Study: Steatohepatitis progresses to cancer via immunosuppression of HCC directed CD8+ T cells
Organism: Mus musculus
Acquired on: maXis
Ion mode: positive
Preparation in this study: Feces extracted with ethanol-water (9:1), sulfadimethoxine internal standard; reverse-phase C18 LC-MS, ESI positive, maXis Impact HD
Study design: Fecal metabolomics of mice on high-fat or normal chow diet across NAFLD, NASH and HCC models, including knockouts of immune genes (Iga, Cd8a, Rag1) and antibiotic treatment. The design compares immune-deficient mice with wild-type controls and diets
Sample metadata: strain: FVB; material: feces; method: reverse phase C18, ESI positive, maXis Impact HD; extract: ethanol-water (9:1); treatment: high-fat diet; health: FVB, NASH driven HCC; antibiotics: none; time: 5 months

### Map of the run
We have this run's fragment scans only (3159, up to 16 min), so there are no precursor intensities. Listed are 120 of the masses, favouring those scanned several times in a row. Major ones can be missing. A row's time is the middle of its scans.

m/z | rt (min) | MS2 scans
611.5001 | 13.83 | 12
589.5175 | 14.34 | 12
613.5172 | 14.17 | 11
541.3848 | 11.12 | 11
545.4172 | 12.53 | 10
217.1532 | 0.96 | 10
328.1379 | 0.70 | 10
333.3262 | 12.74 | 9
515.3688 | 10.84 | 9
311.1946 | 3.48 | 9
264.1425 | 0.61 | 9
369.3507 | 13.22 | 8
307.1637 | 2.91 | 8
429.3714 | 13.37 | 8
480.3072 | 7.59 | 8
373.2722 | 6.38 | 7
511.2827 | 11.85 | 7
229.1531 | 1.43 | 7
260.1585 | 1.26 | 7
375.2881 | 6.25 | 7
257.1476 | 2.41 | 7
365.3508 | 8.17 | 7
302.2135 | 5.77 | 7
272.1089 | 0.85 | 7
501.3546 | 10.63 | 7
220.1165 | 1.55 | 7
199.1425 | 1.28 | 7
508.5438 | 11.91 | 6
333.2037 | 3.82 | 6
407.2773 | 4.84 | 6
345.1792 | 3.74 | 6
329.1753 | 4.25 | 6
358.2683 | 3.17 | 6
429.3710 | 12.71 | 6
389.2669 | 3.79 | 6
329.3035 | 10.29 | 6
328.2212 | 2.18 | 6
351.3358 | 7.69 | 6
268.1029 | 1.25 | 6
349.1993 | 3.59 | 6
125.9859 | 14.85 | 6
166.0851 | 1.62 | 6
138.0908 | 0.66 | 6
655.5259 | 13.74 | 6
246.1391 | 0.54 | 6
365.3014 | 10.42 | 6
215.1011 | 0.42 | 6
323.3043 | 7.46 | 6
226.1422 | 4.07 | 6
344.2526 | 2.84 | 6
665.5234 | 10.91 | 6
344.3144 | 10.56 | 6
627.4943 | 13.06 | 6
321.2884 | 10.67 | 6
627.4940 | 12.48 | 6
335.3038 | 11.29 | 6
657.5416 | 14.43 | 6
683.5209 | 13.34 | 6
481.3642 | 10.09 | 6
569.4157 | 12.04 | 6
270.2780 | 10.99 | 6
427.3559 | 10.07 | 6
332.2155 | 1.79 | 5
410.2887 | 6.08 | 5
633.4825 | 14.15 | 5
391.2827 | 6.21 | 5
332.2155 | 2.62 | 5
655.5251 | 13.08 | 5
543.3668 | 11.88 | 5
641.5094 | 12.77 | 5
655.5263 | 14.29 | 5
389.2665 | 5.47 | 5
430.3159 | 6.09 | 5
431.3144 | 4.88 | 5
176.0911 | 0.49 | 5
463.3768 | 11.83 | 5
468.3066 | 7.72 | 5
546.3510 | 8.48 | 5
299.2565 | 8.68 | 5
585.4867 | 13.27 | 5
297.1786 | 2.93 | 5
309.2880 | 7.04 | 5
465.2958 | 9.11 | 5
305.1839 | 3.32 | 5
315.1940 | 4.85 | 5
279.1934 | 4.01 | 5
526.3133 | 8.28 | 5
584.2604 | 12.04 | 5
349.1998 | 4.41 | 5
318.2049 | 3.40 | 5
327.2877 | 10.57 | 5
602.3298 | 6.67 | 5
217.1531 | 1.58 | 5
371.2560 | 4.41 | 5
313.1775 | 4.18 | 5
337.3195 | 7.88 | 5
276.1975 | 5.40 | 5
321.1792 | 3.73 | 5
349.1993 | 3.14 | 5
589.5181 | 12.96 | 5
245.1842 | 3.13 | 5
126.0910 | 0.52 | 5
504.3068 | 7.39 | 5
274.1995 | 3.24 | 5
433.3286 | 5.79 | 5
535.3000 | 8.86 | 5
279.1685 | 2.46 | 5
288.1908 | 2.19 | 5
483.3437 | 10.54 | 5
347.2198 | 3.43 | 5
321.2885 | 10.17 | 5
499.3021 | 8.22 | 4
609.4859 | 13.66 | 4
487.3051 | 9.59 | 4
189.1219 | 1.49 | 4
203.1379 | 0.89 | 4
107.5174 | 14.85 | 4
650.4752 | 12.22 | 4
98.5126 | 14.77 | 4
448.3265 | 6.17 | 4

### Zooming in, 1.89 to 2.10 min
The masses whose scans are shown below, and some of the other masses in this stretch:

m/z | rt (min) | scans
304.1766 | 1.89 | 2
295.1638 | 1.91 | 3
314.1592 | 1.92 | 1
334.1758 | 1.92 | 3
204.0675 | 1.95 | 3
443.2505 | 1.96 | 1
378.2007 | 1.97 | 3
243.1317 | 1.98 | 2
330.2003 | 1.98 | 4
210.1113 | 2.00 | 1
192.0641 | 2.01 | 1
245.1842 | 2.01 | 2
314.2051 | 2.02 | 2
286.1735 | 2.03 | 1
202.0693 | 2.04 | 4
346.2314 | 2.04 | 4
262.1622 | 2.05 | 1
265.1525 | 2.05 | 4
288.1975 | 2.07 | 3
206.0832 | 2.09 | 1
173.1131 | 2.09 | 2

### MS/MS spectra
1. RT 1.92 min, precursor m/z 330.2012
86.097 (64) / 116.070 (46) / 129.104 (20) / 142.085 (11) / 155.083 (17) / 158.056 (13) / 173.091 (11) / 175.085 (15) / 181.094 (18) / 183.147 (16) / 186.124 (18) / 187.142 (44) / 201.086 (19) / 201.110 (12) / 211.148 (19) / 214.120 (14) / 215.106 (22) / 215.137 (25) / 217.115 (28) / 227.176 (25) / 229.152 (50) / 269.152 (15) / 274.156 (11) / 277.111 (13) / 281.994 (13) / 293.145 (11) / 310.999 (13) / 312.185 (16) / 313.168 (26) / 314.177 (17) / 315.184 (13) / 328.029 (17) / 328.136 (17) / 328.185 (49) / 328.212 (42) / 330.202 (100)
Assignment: Ion formula probably C15H28N3O5+.
Ranked candidates for C15H27N3O5 [M+H]+:
Thr-Ile-Pro, CCC(C)C(NC(=O)C(N)C(C)O)C(=O)N1CCCC1C(=O)O 0.14
Thr-Leu-Pro, CC(C)CC(NC(=O)C(N)C(C)O)C(=O)N1CCCC1C(=O)O 0.07
Ile-Thr-Pro, CCC(C)C(N)C(=O)NC(C(=O)N1CCCC1C(=O)O)C(C)O 0.05
not listed 0.74
Peak formulas, by exact mass:
m/z 86.097 C5H12N+
m/z 116.070 C5H10NO2+
m/z 142.085 C7H12NO2+
m/z 158.056 C5H8N3O3+
m/z 173.091 C7H13N2O3+
m/z 175.085 C10H11N2O+
m/z 183.147 C10H19N2O+
m/z 186.124 C8H16N3O2+
m/z 187.142 C9H19N2O2+
m/z 201.086 C8H13N2O4+
m/z 215.106 C14H15O2+
m/z 215.137 C10H19N2O3+
m/z 227.176 C12H23N2O2+
m/z 229.152 C11H21N2O3+
m/z 330.202 C15H28N3O5+ precursor

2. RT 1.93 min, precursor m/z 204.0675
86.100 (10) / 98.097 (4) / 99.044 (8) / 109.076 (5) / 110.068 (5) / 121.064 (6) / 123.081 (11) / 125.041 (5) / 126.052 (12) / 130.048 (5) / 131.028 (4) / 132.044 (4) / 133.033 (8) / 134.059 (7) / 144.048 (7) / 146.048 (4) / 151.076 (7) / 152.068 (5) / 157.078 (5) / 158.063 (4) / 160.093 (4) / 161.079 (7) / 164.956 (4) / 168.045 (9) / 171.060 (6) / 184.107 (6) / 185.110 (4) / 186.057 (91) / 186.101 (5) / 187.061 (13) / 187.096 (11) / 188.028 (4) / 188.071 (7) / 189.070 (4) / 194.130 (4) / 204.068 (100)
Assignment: Ion formula probably C8H14NO3S+.
Peak formulas, by exact mass:
m/z 99.044 C5H7O2+
m/z 121.064 C8H9O+
m/z 123.081 C8H11O+
m/z 125.041 C7H9S+
m/z 132.044 C8H6NO+
m/z 133.033 C5H9O2S+
m/z 134.059 C8H8NO+
m/z 144.048 C6H10NOS+
m/z 158.063 C7H12NOS+
m/z 186.057 C8H12NO2S+
m/z 204.068 C8H14NO3S+ precursor

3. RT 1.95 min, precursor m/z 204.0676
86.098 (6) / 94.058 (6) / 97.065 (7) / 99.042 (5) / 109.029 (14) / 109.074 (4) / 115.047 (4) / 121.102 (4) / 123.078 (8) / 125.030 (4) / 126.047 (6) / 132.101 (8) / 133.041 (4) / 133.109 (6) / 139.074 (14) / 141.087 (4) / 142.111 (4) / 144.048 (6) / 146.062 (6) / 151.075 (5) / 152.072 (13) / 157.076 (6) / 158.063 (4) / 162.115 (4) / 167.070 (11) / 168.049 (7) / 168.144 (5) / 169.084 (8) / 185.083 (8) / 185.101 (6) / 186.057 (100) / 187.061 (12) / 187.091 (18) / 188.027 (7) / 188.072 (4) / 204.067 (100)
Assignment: Ion formula probably C8H14NO3S+.
Peak formulas, by exact mass:
m/z 97.065 C6H9O+
m/z 109.029 C6H5O2+
m/z 132.101 C6H14NO2+
m/z 139.074 C8H11O2+
m/z 144.048 C6H10NOS+
m/z 146.062 C6H12NOS+
m/z 158.063 C7H12NOS+
m/z 186.057 C8H12NO2S+
m/z 204.067 C8H14NO3S+ precursor

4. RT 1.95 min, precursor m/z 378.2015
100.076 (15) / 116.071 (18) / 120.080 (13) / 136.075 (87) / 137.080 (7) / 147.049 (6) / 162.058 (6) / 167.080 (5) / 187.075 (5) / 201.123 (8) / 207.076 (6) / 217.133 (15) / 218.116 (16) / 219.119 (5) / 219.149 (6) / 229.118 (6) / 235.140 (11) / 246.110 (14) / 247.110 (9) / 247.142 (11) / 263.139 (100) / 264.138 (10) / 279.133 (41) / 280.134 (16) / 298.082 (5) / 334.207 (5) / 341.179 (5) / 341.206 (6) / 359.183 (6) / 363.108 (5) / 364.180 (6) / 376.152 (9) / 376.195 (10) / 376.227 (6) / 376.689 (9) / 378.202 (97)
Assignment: Likely formula C19H27N3O5 ([M+H]+, ion C19H28N3O5+).
Ranked candidates for C19H27N3O5 [M+H]+:
Val-Tyr-Pro, CC(C)C(N)C(=O)NC(Cc1ccc(O)cc1)C(=O)N1CCCC1C(=O)O 0.13
Tyr-Val-Pro, CC(C)C(NC(=O)C(N)Cc1ccc(O)cc1)C(=O)N1CCCC1C(=O)O 0.04
not listed 0.83
Peak formulas, by exact mass:
m/z 100.076 C5H10NO+
m/z 116.071 C5H10NO2+
m/z 120.080 C8H10N+
m/z 136.075 C8H10NO+
m/z 167.080 C8H11N2O2+
m/z 187.075 C12H11O2+
m/z 201.123 C9H17N2O3+
m/z 207.076 C10H11N2O3+
m/z 217.133 C13H17N2O+
m/z 218.116 C13H16NO2+
m/z 219.149 C13H19N2O+
m/z 229.118 C10H17N2O4+
m/z 246.110 C14H16NO3+
m/z 247.110 C18H15O+
m/z 247.142 C14H19N2O2+
m/z 263.139 C14H19N2O3+
m/z 264.138 C18H18NO+
m/z 279.133 C14H19N2O4+
m/z 378.202 C19H28N3O5+ precursor

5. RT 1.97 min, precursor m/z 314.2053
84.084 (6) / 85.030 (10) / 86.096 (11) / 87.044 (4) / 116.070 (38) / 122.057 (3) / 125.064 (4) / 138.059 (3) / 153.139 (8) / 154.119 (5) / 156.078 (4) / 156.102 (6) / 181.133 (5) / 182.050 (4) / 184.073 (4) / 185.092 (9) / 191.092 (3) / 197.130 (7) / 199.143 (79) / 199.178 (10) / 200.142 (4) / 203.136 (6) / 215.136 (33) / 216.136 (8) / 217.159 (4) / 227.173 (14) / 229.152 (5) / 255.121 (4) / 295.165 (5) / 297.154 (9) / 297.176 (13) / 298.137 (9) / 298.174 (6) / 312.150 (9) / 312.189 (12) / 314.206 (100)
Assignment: Likely formula C15H27N3O4 ([M+H]+, ion C15H28N3O4+).
Peak formulas, by exact mass:
m/z 86.096 C5H12N+
m/z 87.044 C4H7O2+
m/z 116.070 C5H10NO2+
m/z 153.139 C9H17N2+
m/z 156.102 C8H14NO2+
m/z 181.133 C10H17N2O+
m/z 185.092 C8H13N2O3+
m/z 199.143 C10H19N2O2+
m/z 199.178 C11H23N2O+
m/z 200.142 C14H18N+
m/z 227.173 C12H23N2O2+
m/z 229.152 C11H21N2O3+
m/z 298.174 C14H24N3O4+
m/z 314.206 C15H28N3O4+ precursor

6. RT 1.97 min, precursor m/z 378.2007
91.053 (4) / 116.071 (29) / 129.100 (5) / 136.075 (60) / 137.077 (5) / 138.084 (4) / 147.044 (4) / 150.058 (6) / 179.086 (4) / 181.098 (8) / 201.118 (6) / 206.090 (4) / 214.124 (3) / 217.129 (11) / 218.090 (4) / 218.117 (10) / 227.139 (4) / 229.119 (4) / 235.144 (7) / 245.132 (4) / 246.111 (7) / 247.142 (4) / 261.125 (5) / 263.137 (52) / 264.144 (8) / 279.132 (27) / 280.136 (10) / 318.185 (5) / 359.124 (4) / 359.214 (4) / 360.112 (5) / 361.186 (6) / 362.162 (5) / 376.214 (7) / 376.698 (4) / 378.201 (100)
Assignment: Likely formula C19H27N3O5 ([M+H]+, ion C19H28N3O5+).
Ranked candidates for C19H27N3O5 [M+H]+:
Val-Tyr-Pro, CC(C)C(N)C(=O)NC(Cc1ccc(O)cc1)C(=O)N1CCCC1C(=O)O 0.13
Tyr-Val-Pro, CC(C)C(NC(=O)C(N)Cc1ccc(O)cc1)C(=O)N1CCCC1C(=O)O 0.04
not listed 0.83
Peak formulas, by exact mass:
m/z 91.053 C7H7+
m/z 116.071 C5H10NO2+
m/z 129.100 C6H13N2O+
m/z 136.075 C8H10NO+
m/z 147.044 C9H7O2+
m/z 179.086 C14H11+
m/z 206.090 C10H12N3O2+
m/z 218.117 C13H16NO2+
m/z 227.139 C11H19N2O3+
m/z 235.144 C13H19N2O2+
m/z 246.111 C14H16NO3+
m/z 247.142 C14H19N2O2+
m/z 263.137 C14H19N2O3+
m/z 279.132 C14H19N2O4+
m/z 378.201 C19H28N3O5+ precursor

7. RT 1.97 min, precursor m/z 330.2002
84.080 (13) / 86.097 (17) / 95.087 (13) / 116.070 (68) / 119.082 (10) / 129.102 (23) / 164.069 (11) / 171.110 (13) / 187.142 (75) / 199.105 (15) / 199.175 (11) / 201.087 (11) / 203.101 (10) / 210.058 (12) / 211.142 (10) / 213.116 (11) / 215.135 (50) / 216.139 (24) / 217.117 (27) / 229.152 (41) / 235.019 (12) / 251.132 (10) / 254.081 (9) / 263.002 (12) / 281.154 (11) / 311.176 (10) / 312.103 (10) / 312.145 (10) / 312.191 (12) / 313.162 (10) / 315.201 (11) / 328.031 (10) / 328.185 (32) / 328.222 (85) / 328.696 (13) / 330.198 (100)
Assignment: Neutral losses: H2O to 312.191. Fragments with one fitting formula: 116.070 C5H10NO2+, 86.097 C5H12N+, 84.080 C5H10N+. Often a marker: 86.097 (leucine or isoleucine immonium), 84.080 (lysine or pipecolate immonium); isomers are possible.

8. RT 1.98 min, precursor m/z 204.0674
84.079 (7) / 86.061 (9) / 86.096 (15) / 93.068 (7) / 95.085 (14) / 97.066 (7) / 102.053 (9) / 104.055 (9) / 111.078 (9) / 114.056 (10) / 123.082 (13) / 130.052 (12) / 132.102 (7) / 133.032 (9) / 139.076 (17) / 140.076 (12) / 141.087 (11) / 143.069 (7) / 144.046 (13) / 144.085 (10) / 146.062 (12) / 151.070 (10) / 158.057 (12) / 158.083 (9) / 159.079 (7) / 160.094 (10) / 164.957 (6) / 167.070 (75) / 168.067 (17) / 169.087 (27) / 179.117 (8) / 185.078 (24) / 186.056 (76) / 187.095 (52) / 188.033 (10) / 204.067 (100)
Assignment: Neutral losses: H2O to 186.056, C2H4O2 to 144.046. Fragments with one fitting formula: 95.085 C7H11+, 86.096 C5H12N+, 84.079 C5H10N+. Often a marker: 86.096 (leucine or isoleucine immonium); isomers are possible.

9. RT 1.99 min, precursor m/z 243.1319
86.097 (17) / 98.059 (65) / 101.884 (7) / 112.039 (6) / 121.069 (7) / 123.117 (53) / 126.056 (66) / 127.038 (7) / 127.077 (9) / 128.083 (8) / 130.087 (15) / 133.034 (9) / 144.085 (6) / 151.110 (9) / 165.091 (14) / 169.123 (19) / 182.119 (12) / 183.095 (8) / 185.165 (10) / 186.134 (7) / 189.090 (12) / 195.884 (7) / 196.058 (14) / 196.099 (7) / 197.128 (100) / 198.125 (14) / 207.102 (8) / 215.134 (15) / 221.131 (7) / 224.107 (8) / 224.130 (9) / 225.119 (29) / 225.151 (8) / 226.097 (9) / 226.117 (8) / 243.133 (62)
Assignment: Likely formula C11H18N2O4 ([M+H]+, ion C11H19N2O4+).
Peak formulas, by exact mass:
m/z 86.097 C5H12N+
m/z 98.059 C5H8NO+
m/z 112.039 C5H6NO2+
m/z 123.117 C9H15+
m/z 127.038 C6H7O3+
m/z 130.087 C6H12NO2+
m/z 165.091 C10H13O2+
m/z 169.123 C10H17O2+
m/z 197.128 C10H17N2O2+
m/z 243.133 C11H19N2O4+ precursor

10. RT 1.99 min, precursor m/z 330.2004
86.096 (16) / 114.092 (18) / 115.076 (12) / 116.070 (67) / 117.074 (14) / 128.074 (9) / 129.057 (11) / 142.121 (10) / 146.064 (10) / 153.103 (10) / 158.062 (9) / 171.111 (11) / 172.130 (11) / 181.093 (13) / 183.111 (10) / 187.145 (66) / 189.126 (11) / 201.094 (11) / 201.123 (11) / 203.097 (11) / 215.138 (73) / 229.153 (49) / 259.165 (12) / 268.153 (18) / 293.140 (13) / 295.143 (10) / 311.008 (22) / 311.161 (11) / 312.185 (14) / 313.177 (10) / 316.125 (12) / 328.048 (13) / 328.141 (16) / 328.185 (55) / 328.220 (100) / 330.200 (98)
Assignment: Ion formula probably C15H28N3O5+.
Ranked candidates for C15H27N3O5 [M+H]+:
Thr-Leu-Pro, CC(C)CC(NC(=O)C(N)C(C)O)C(=O)N1CCCC1C(=O)O 0.10
Ile-Thr-Pro, CCC(C)C(N)C(=O)NC(C(=O)N1CCCC1C(=O)O)C(C)O 0.09
Thr-Ile-Pro, CCC(C)C(NC(=O)C(N)C(C)O)C(=O)N1CCCC1C(=O)O 0.07
not listed 0.74
Peak formulas, by exact mass:
m/z 86.096 C5H12N+
m/z 114.092 C6H12NO+
m/z 115.076 C6H11O2+
m/z 116.070 C5H10NO2+
m/z 171.111 C8H15N2O2+
m/z 183.111 C9H15N2O2+
m/z 187.145 C9H19N2O2+
m/z 189.126 C13H17O+
m/z 201.123 C9H17N2O3+
m/z 215.138 C10H19N2O3+
m/z 229.153 C11H21N2O3+
m/z 259.165 C12H23N2O4+
m/z 268.153 C14H22NO4+
m/z 330.200 C15H28N3O5+ precursor

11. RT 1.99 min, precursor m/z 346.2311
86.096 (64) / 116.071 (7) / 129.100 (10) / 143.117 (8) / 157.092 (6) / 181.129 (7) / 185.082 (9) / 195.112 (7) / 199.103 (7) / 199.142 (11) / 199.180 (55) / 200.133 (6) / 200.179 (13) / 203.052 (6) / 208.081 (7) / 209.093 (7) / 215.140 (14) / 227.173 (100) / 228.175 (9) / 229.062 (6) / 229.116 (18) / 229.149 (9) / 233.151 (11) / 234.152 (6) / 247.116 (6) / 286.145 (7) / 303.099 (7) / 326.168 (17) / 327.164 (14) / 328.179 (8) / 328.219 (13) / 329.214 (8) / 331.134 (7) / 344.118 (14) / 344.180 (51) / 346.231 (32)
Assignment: Likely formula C16H31N3O5 ([M+H]+, ion C16H32N3O5+).
Peak formulas, by exact mass:
m/z 86.096 C5H12N+
m/z 116.071 C5H10NO2+
m/z 143.117 C7H15N2O+
m/z 199.142 C10H19N2O2+
m/z 199.180 C11H23N2O+
m/z 227.173 C12H23N2O2+
m/z 229.116 C10H17N2O4+
m/z 346.231 C16H32N3O5+ precursor

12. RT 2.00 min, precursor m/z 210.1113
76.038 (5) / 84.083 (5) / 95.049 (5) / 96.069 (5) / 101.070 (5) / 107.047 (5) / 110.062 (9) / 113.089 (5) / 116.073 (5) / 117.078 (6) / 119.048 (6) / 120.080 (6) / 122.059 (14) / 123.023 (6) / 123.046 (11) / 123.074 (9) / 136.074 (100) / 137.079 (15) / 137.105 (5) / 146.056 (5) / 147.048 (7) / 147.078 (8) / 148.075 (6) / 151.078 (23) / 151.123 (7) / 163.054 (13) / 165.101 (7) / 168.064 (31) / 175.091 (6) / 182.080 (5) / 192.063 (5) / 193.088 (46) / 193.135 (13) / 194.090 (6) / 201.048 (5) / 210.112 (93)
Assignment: Likely formula C11H15NO3 ([M+H]+, ion C11H16NO3+).
Ranked candidates for C11H15NO3 [M+H]+:
Tyrosine ethyl ester, CCOC(=O)C(N)Cc1ccc(O)cc1 0.18
not listed 0.82
Peak formulas, by exact mass:
m/z 76.038 C2H6NO2+
m/z 95.049 C6H7O+
m/z 119.048 C8H7O+
m/z 120.080 C8H10N+
m/z 122.059 C7H8NO+
m/z 136.074 C8H10NO+
m/z 148.075 C9H10NO+
m/z 168.064 C8H10NO3+
m/z 182.080 C9H12NO3+
m/z 210.112 C11H16NO3+ precursor

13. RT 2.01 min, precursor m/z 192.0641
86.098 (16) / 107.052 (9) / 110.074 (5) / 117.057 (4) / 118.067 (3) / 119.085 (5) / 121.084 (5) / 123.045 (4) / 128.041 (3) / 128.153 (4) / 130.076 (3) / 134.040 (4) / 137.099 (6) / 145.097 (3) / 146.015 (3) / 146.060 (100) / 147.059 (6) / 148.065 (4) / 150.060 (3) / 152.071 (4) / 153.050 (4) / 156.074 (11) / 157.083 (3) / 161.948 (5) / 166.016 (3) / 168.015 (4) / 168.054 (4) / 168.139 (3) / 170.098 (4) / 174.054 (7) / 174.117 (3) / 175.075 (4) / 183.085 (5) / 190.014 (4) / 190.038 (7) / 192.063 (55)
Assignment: Likely formula C10H9NO3 ([M+H]+, ion C10H10NO3+).
Peak formulas, by exact mass:
m/z 146.060 C9H8NO+
m/z 174.054 C10H8NO2+
m/z 192.063 C10H10NO3+ precursor

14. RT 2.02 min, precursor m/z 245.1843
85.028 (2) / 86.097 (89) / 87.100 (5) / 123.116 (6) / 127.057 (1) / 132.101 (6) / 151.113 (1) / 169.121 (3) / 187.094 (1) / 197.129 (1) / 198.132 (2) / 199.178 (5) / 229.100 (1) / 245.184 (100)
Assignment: Likely formula C12H24N2O3 ([M+H]+, ion C12H25N2O3+).
Ranked candidates for C12H24N2O3 [M+H]+:
Isoleucylisoleucine, CCC(C)C(N)C(=O)NC(C(=O)O)C(C)CC 0.06
Leucylleucine, CC(C)CC(N)C(=O)NC(CC(C)C)C(=O)O 0.05
H-Leu-Ile-OH, CCC(C)C(NC(=O)C(N)CC(C)C)C(=O)O 0.05
H-Ile-Leu-OH, CCC(C)C(N)C(=O)NC(CC(C)C)C(=O)O 0.04
not listed 0.80
Peak formulas, by exact mass:
m/z 86.097 C5H12N+
m/z 123.116 C9H15+
m/z 132.101 C6H14NO2+
m/z 199.178 C11H23N2O+
m/z 245.184 C12H25N2O3+ precursor

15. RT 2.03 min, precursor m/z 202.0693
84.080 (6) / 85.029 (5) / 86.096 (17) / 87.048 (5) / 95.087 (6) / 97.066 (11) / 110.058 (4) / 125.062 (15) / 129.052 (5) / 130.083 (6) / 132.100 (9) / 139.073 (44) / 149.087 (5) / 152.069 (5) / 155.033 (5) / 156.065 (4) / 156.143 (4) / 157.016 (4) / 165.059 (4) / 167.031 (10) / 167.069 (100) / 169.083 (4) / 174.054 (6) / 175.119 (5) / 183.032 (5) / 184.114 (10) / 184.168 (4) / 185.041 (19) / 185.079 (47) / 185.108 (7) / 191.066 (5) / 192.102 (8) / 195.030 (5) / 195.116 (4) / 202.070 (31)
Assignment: Fragments with one fitting formula: 84.080 C5H10N+.

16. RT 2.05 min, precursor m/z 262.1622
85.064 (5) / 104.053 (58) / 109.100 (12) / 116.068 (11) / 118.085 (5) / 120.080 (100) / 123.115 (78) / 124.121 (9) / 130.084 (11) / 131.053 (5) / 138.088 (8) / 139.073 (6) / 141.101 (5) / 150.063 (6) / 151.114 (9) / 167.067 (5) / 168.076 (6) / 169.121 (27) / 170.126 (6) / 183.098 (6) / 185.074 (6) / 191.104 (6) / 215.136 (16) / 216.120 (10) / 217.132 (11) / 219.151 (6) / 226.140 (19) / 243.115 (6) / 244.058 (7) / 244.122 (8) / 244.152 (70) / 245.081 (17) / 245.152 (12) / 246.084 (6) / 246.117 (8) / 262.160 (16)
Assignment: Ion formula probably C12H24NO5+.
Peak formulas, by exact mass:
m/z 85.064 C5H9O+
m/z 109.100 C8H13+
m/z 118.085 C5H12NO2+
m/z 120.080 C8H10N+
m/z 123.115 C9H15+
m/z 169.121 C10H17O2+
m/z 216.120 C10H18NO4+
m/z 244.152 C12H22NO4+

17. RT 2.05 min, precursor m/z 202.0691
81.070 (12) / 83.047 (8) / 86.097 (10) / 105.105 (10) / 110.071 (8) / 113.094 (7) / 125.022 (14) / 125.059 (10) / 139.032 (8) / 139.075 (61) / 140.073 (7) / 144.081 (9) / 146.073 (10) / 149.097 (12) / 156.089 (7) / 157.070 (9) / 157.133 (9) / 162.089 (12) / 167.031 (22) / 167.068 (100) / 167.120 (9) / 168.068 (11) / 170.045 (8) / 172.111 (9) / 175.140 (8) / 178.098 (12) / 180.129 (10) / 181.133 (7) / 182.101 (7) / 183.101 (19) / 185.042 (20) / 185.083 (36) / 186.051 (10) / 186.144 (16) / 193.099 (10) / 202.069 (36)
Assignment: Neutral losses: NH3 to 185.042. Fragments with one fitting formula: 144.081 C10H10N+.

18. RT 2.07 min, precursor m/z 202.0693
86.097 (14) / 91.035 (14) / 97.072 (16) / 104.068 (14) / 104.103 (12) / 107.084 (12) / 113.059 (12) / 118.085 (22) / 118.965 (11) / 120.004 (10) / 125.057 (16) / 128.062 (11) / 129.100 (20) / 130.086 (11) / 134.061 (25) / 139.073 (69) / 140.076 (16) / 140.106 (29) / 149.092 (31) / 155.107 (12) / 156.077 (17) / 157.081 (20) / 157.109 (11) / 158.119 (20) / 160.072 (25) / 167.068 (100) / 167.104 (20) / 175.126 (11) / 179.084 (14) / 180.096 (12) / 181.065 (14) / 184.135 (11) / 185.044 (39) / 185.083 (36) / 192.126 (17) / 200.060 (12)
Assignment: Neutral losses: NH3 to 185.044. Fragments with one fitting formula: 130.086 C6H12NO2+, 118.085 C5H12NO2+.

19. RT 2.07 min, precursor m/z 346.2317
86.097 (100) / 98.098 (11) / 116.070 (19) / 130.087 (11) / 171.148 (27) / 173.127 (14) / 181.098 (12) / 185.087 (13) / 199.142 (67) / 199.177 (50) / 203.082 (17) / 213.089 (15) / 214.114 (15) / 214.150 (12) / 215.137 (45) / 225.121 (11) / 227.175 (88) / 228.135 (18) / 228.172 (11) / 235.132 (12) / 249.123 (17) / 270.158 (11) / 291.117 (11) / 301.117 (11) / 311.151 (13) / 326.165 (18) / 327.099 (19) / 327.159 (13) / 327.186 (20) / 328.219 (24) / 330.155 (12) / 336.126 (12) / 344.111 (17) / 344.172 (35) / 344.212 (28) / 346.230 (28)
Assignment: Ion formula probably C16H32N3O5+.

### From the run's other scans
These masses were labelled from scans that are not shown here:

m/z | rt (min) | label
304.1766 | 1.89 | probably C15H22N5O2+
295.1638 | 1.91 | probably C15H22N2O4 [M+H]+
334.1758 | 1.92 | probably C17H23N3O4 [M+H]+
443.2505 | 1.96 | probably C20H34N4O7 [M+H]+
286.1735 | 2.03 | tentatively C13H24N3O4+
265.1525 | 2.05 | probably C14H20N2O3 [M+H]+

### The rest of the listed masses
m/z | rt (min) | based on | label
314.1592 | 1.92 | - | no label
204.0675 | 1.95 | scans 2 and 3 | tentatively C8H14NO3S+
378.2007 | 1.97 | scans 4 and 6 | probably C19H27N3O5 [M+H]+
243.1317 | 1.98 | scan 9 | probably C11H18N2O4 [M+H]+
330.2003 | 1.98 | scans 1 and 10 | tentatively C15H28N3O5+
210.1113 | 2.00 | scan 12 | probably C11H15NO3 [M+H]+
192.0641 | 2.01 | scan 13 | probably C10H9NO3 [M+H]+
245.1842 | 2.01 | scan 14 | probably C12H24N2O3 [M+H]+
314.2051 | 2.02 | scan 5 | probably C15H27N3O4 [M+H]+
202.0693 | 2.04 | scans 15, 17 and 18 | no label
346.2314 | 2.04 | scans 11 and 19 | probably C16H31N3O5 [M+H]+
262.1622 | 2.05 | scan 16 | tentatively C12H24NO5+
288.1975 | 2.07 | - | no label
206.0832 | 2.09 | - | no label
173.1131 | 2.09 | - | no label